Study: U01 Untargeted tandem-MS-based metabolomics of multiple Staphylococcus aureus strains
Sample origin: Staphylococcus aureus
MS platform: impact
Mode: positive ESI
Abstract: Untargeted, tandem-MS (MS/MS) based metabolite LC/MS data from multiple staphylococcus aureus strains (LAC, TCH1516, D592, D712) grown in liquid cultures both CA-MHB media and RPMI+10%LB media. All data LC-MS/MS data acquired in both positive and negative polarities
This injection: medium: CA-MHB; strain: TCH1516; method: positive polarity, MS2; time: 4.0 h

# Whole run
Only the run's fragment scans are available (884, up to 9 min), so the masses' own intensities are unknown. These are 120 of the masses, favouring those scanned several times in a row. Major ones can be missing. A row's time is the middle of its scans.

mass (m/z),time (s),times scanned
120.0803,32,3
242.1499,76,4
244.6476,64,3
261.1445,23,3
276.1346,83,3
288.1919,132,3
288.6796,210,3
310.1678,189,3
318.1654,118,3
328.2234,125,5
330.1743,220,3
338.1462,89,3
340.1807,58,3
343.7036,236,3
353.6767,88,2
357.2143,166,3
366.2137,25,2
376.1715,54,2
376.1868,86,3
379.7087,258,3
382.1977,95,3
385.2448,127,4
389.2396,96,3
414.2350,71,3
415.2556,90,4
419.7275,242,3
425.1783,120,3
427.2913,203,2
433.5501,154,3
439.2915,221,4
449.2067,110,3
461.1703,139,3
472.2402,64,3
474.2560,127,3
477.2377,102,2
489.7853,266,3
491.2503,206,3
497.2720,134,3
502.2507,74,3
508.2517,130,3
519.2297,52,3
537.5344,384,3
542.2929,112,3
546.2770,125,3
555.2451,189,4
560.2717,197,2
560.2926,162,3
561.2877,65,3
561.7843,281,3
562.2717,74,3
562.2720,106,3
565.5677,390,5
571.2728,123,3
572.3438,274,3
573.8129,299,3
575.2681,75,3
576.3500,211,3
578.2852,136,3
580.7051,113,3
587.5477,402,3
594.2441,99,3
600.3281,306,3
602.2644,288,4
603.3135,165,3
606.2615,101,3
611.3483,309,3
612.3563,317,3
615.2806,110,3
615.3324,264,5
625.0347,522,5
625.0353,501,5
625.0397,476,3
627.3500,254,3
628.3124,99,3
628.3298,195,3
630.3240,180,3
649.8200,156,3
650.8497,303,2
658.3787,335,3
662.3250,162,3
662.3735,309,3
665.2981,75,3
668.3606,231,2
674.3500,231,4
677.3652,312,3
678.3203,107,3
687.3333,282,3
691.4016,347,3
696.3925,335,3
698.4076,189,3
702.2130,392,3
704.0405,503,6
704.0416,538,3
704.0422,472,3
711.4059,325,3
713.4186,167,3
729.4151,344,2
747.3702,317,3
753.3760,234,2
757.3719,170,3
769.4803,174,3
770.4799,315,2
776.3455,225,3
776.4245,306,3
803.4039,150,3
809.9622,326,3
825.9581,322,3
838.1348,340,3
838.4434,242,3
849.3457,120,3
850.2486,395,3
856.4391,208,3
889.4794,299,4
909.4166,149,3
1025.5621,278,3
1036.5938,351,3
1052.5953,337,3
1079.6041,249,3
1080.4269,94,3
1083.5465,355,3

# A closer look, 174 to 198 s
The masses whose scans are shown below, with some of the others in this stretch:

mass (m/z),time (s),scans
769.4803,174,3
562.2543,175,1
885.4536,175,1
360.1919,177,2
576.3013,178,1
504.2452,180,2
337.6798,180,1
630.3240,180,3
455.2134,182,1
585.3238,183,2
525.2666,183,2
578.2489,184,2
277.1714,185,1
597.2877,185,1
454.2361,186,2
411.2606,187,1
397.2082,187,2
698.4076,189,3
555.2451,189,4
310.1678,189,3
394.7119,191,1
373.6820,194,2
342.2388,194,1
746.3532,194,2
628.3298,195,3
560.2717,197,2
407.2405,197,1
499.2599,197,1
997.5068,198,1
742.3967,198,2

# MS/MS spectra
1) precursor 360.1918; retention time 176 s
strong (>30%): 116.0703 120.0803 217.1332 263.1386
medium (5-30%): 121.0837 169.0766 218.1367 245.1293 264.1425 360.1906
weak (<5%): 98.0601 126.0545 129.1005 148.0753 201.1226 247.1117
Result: [M+H]+ of C19H25N3O4; a weak lead is Pro-Phe-Pro, O=C(NC(Cc1ccccc1)C(=O)N1CCCC1C(=O)O)C1CCCN1 or something close to it. (p = 0.58). Class: Polypeptides.
Fragment ions: m/z 116.0703 C5H10NO2+; m/z 120.0803 C8H10N+; m/z 169.0766 C11H9N2+; m/z 217.1332 C13H17N2O+; m/z 245.1293 C14H17N2O2+; m/z 263.1386 C14H19N2O3+; m/z 360.1906 precursor

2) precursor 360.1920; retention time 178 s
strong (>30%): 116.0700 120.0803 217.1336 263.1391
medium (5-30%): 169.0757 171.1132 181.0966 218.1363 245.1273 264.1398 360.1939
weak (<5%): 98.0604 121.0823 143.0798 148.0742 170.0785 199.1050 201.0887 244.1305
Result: [M+H]+ of C19H25N3O4; a weak lead is Pro-Phe-Pro, O=C(NC(Cc1ccccc1)C(=O)N1CCCC1C(=O)O)C1CCCN1 or something close to it. (p = 0.57). Class: Polypeptides.
Fragment ions: m/z 116.0700 C5H10NO2+; m/z 120.0803 C8H10N+; m/z 169.0757 C11H9N2+; m/z 171.1132 C8H15N2O2+; m/z 181.0966 C9H13N2O2+; m/z 217.1336 C13H17N2O+; m/z 245.1273 C14H17N2O2+; m/z 263.1391 C14H19N2O3+; m/z 360.1939 precursor

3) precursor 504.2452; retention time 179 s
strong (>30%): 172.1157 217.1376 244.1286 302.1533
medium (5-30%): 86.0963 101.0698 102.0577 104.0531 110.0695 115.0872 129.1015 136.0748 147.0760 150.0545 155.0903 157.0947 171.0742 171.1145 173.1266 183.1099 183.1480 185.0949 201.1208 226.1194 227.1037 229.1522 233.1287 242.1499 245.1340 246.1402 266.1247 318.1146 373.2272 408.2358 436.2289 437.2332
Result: Low-mass fragments fit 115.0872 C5H11N2O+, 101.0698 C4H9N2O+, 86.0963 C5H12N+.

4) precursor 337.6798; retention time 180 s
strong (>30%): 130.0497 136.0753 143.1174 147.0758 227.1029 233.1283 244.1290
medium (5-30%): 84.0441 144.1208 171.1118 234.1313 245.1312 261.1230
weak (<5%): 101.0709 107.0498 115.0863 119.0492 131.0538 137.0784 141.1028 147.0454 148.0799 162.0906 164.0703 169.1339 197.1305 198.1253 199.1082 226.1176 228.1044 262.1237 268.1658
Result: Low-mass fragments fit 130.0497 C5H8NO3+, 84.0441 C4H6NO+.

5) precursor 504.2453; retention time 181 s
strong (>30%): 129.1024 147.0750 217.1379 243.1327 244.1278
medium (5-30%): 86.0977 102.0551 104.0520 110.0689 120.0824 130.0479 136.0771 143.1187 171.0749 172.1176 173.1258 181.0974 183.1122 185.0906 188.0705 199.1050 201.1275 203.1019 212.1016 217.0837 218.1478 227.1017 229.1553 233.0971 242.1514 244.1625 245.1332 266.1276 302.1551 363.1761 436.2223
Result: Tentative composition C24H34N5O7+. This spectrum alone may not be enough to confirm it. (p = 0.63).
Fragment ions: m/z 102.0551 C4H8NO2+; m/z 129.1024 C6H13N2O+; m/z 143.1187 C7H15N2O+; m/z 147.0750 C5H11N2O3+; m/z 171.0749 C7H11N2O3+; m/z 172.1176 C6H14N5O+; m/z 181.0974 C9H13N2O2+; m/z 183.1122 C9H15N2O2+; m/z 185.0906 C8H13N2O3+; m/z 188.0705 C11H10NO2+; m/z 201.1275 C14H17O+; m/z 203.1019 C8H15N2O4+; m/z 212.1016 C9H14N3O3+; m/z 218.1478 C9H20N3O3+; m/z 227.1017 C10H15N2O4+; m/z 229.1553 C11H21N2O3+; m/z 233.0971 C17H13O+; m/z 243.1327 C11H19N2O4+; m/z 244.1278 C10H18N3O4+; m/z 244.1625 C11H22N3O3+; m/z 266.1276 C16H16N3O+; m/z 302.1551 C21H20NO+; m/z 363.1761 C20H27O6+
Possible structures for C24H33N5O7 [M+H]+ (probability): NC(=O)CCC(NC(=O)C1CCCN1C(=O)C(Cc1ccc(O)cc1)NC(=O)C1CCCN1)C(=O)O (in silico): 10%; something else: 90%

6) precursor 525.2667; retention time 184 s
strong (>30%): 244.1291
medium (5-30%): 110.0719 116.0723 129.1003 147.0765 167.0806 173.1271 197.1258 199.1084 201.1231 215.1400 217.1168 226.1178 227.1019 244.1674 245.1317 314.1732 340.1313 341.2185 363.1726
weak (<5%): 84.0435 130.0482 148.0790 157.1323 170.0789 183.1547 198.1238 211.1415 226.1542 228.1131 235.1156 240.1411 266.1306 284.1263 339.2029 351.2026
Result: Tentative composition C23H37N6O8+. (p = 0.53).
Fragment ions: m/z 110.0719 C5H8N3+; m/z 147.0765 C5H11N2O3+; m/z 167.0806 C8H11N2O2+; m/z 173.1271 C8H17N2O2+; m/z 198.1238 C9H16N3O2+; m/z 199.1084 C9H15N2O3+; m/z 201.1231 C9H17N2O3+; m/z 215.1400 C10H19N2O3+; m/z 217.1168 C9H17N2O4+; m/z 226.1178 C10H16N3O3+; m/z 244.1291 C10H18N3O4+; m/z 284.1263 C17H18NO3+; m/z 314.1732 C19H24NO3+; m/z 363.1726 C15H27N2O8+

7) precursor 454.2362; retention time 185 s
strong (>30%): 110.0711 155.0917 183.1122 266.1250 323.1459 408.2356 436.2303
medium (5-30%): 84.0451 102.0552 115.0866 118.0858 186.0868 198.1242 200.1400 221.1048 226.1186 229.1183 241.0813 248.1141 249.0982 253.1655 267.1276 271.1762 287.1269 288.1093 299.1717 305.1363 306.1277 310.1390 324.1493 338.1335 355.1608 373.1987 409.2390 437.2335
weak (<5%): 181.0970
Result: Low-mass fragments fit 118.0858 C5H12NO2+, 115.0866 C5H11N2O+, 102.0552 C4H8NO2+, 84.0451 C4H6NO+.

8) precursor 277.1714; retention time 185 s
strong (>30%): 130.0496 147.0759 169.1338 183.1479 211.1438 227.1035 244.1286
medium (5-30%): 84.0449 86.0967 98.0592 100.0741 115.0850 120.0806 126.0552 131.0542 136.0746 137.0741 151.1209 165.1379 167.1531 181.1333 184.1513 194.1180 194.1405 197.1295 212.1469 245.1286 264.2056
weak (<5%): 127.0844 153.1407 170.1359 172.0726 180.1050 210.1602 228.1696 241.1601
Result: Low-mass fragments fit 165.1379 C10H17N2+, 120.0806 C8H10N+, 86.0967 C5H12N+, 84.0449 C4H6NO+. Commonly read as 120.0806 (phenylalanine immonium), 84.0449 (glutamate or glutamine fragment), though other structures fit.

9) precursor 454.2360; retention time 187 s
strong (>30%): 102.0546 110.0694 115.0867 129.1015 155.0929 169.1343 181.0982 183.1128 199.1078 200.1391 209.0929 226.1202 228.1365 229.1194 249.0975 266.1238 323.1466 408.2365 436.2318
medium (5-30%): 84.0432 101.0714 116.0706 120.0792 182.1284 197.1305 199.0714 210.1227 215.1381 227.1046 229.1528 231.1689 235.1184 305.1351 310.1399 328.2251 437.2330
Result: Low-mass fragments fit 169.1343 C9H17N2O+, 116.0706 C5H10NO2+, 115.0867 C5H11N2O+, 102.0546 C4H8NO2+, 101.0714 C4H9N2O+.

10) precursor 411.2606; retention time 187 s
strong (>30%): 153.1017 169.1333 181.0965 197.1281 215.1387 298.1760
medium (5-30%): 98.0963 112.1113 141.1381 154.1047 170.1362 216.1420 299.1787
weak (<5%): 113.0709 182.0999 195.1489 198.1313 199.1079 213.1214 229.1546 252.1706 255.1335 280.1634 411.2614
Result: Ion C20H35N4O5+, likely [M+H]+ of C20H34N4O5; structure open. (p = 0.87).
Fragment ions: m/z 98.0963 C6H12N+; m/z 112.1113 C7H14N+; m/z 113.0709 C5H9N2O+; m/z 141.1381 C8H17N2+; m/z 153.1017 C8H13N2O+; m/z 169.1333 C9H17N2O+; m/z 181.0965 C9H13N2O2+; m/z 197.1281 C10H17N2O2+; m/z 199.1079 C9H15N2O3+; m/z 215.1387 C10H19N2O3+; m/z 298.1760 C14H24N3O4+; m/z 411.2614 precursor

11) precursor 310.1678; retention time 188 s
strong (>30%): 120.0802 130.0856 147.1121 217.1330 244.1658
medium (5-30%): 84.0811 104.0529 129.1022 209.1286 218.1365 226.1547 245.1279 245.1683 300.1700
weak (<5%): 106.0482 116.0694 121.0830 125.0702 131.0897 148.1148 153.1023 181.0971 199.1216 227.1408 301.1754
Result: Low-mass fragments fit 120.0802 C8H10N+, 84.0811 C5H10N+. Commonly read as 120.0802 (phenylalanine immonium), though other structures fit.

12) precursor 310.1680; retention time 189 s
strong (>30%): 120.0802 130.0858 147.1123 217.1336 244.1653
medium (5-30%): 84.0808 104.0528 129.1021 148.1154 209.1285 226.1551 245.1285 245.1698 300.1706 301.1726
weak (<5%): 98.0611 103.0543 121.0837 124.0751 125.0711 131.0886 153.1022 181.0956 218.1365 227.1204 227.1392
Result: Low-mass fragments fit 120.0802 C8H10N+, 84.0808 C5H10N+. Commonly read as 120.0802 (phenylalanine immonium), though other structures fit.

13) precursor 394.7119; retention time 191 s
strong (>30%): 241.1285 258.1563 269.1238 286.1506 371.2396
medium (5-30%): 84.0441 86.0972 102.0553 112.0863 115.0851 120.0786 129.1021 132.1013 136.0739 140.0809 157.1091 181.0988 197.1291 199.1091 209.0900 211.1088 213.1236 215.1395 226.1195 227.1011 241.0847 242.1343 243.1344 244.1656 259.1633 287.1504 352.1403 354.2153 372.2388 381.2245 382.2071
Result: Low-mass fragments fit 115.0851 C5H11N2O+, 102.0553 C4H8NO2+, 86.0972 C5H12N+, 84.0441 C4H6NO+. Commonly read as 84.0441 (glutamate or glutamine fragment), though other structures fit.

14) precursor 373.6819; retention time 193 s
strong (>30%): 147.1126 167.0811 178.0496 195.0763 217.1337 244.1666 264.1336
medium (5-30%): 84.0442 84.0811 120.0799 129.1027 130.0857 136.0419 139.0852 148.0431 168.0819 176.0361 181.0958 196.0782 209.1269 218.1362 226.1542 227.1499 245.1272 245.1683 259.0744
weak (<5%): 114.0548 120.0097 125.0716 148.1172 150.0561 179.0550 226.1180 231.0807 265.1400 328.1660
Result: Low-mass fragments fit 129.1027 C6H13N2O+, 84.0811 C5H10N+, 84.0442 C4H6NO+.

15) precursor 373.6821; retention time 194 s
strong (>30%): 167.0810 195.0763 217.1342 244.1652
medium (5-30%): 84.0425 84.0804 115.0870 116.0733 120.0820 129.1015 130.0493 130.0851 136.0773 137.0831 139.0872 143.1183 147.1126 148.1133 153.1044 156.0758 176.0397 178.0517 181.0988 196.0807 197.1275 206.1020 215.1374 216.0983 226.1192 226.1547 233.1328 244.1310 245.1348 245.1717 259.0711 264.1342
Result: Low-mass fragments fit 143.1183 C7H15N2O+, 139.0872 C7H11N2O+, 130.0493 C5H8NO3+, 115.0870 C5H11N2O+, 84.0804 C5H10N+.

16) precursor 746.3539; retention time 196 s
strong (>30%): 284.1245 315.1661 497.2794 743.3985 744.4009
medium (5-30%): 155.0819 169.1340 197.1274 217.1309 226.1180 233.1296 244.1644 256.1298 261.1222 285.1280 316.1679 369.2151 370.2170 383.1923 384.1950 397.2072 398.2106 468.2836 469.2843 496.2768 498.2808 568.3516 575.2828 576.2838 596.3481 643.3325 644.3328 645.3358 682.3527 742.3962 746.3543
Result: Ion C35H52N7O9S+, likely [M+H]+ of C35H51N7O9S; structure open. A better scan would help confirm this. (p = 0.80).
Fragment ions: m/z 155.0819 C7H11N2O2+; m/z 169.1340 C9H17N2O+; m/z 197.1274 C10H17N2O2+; m/z 226.1180 C10H16N3O3+; m/z 244.1644 C11H22N3O3+; m/z 261.1222 C14H17N2O3+; m/z 746.3543 precursor
Possible structures for C35H51N7O9S [M+H]+ (probability): CS(=O)CCC(NC(=O)C1CCC(=O)N1)C(=O)N1CCCC1C(=O)NC(Cc1ccccc1)C(=O)N1CCCC1C(=O)NC(CCCCN)C(=O)O (in silico): 13%; something else: 87%

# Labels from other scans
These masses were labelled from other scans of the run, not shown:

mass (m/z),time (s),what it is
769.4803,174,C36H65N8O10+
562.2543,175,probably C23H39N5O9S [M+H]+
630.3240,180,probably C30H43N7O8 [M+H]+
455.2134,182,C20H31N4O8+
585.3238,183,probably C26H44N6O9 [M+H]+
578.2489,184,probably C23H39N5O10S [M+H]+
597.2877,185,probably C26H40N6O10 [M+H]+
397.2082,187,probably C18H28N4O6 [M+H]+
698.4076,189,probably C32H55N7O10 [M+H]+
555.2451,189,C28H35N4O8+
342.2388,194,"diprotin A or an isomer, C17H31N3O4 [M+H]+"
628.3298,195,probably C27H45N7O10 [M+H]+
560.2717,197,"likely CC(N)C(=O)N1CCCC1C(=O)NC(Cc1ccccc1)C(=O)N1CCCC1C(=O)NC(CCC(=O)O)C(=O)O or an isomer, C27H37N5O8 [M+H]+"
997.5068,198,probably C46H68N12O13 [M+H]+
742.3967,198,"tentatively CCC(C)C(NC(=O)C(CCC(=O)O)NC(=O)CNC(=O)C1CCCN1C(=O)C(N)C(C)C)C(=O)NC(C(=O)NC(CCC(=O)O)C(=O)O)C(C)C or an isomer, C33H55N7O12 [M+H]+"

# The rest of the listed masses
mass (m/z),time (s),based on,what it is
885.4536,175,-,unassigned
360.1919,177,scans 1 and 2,"tentatively Pro-Phe-Pro or an isomer, C19H25N3O4 [M+H]+"
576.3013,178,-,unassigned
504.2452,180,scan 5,tentatively C24H34N5O7+
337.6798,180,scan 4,unassigned
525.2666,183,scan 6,tentatively C23H37N6O8+
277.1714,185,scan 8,unassigned
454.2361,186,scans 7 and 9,unassigned
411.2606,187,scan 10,probably C20H34N4O5 [M+H]+
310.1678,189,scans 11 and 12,unassigned
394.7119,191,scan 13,unassigned
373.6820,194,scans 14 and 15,unassigned
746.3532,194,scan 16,probably C35H51N7O9S [M+H]+
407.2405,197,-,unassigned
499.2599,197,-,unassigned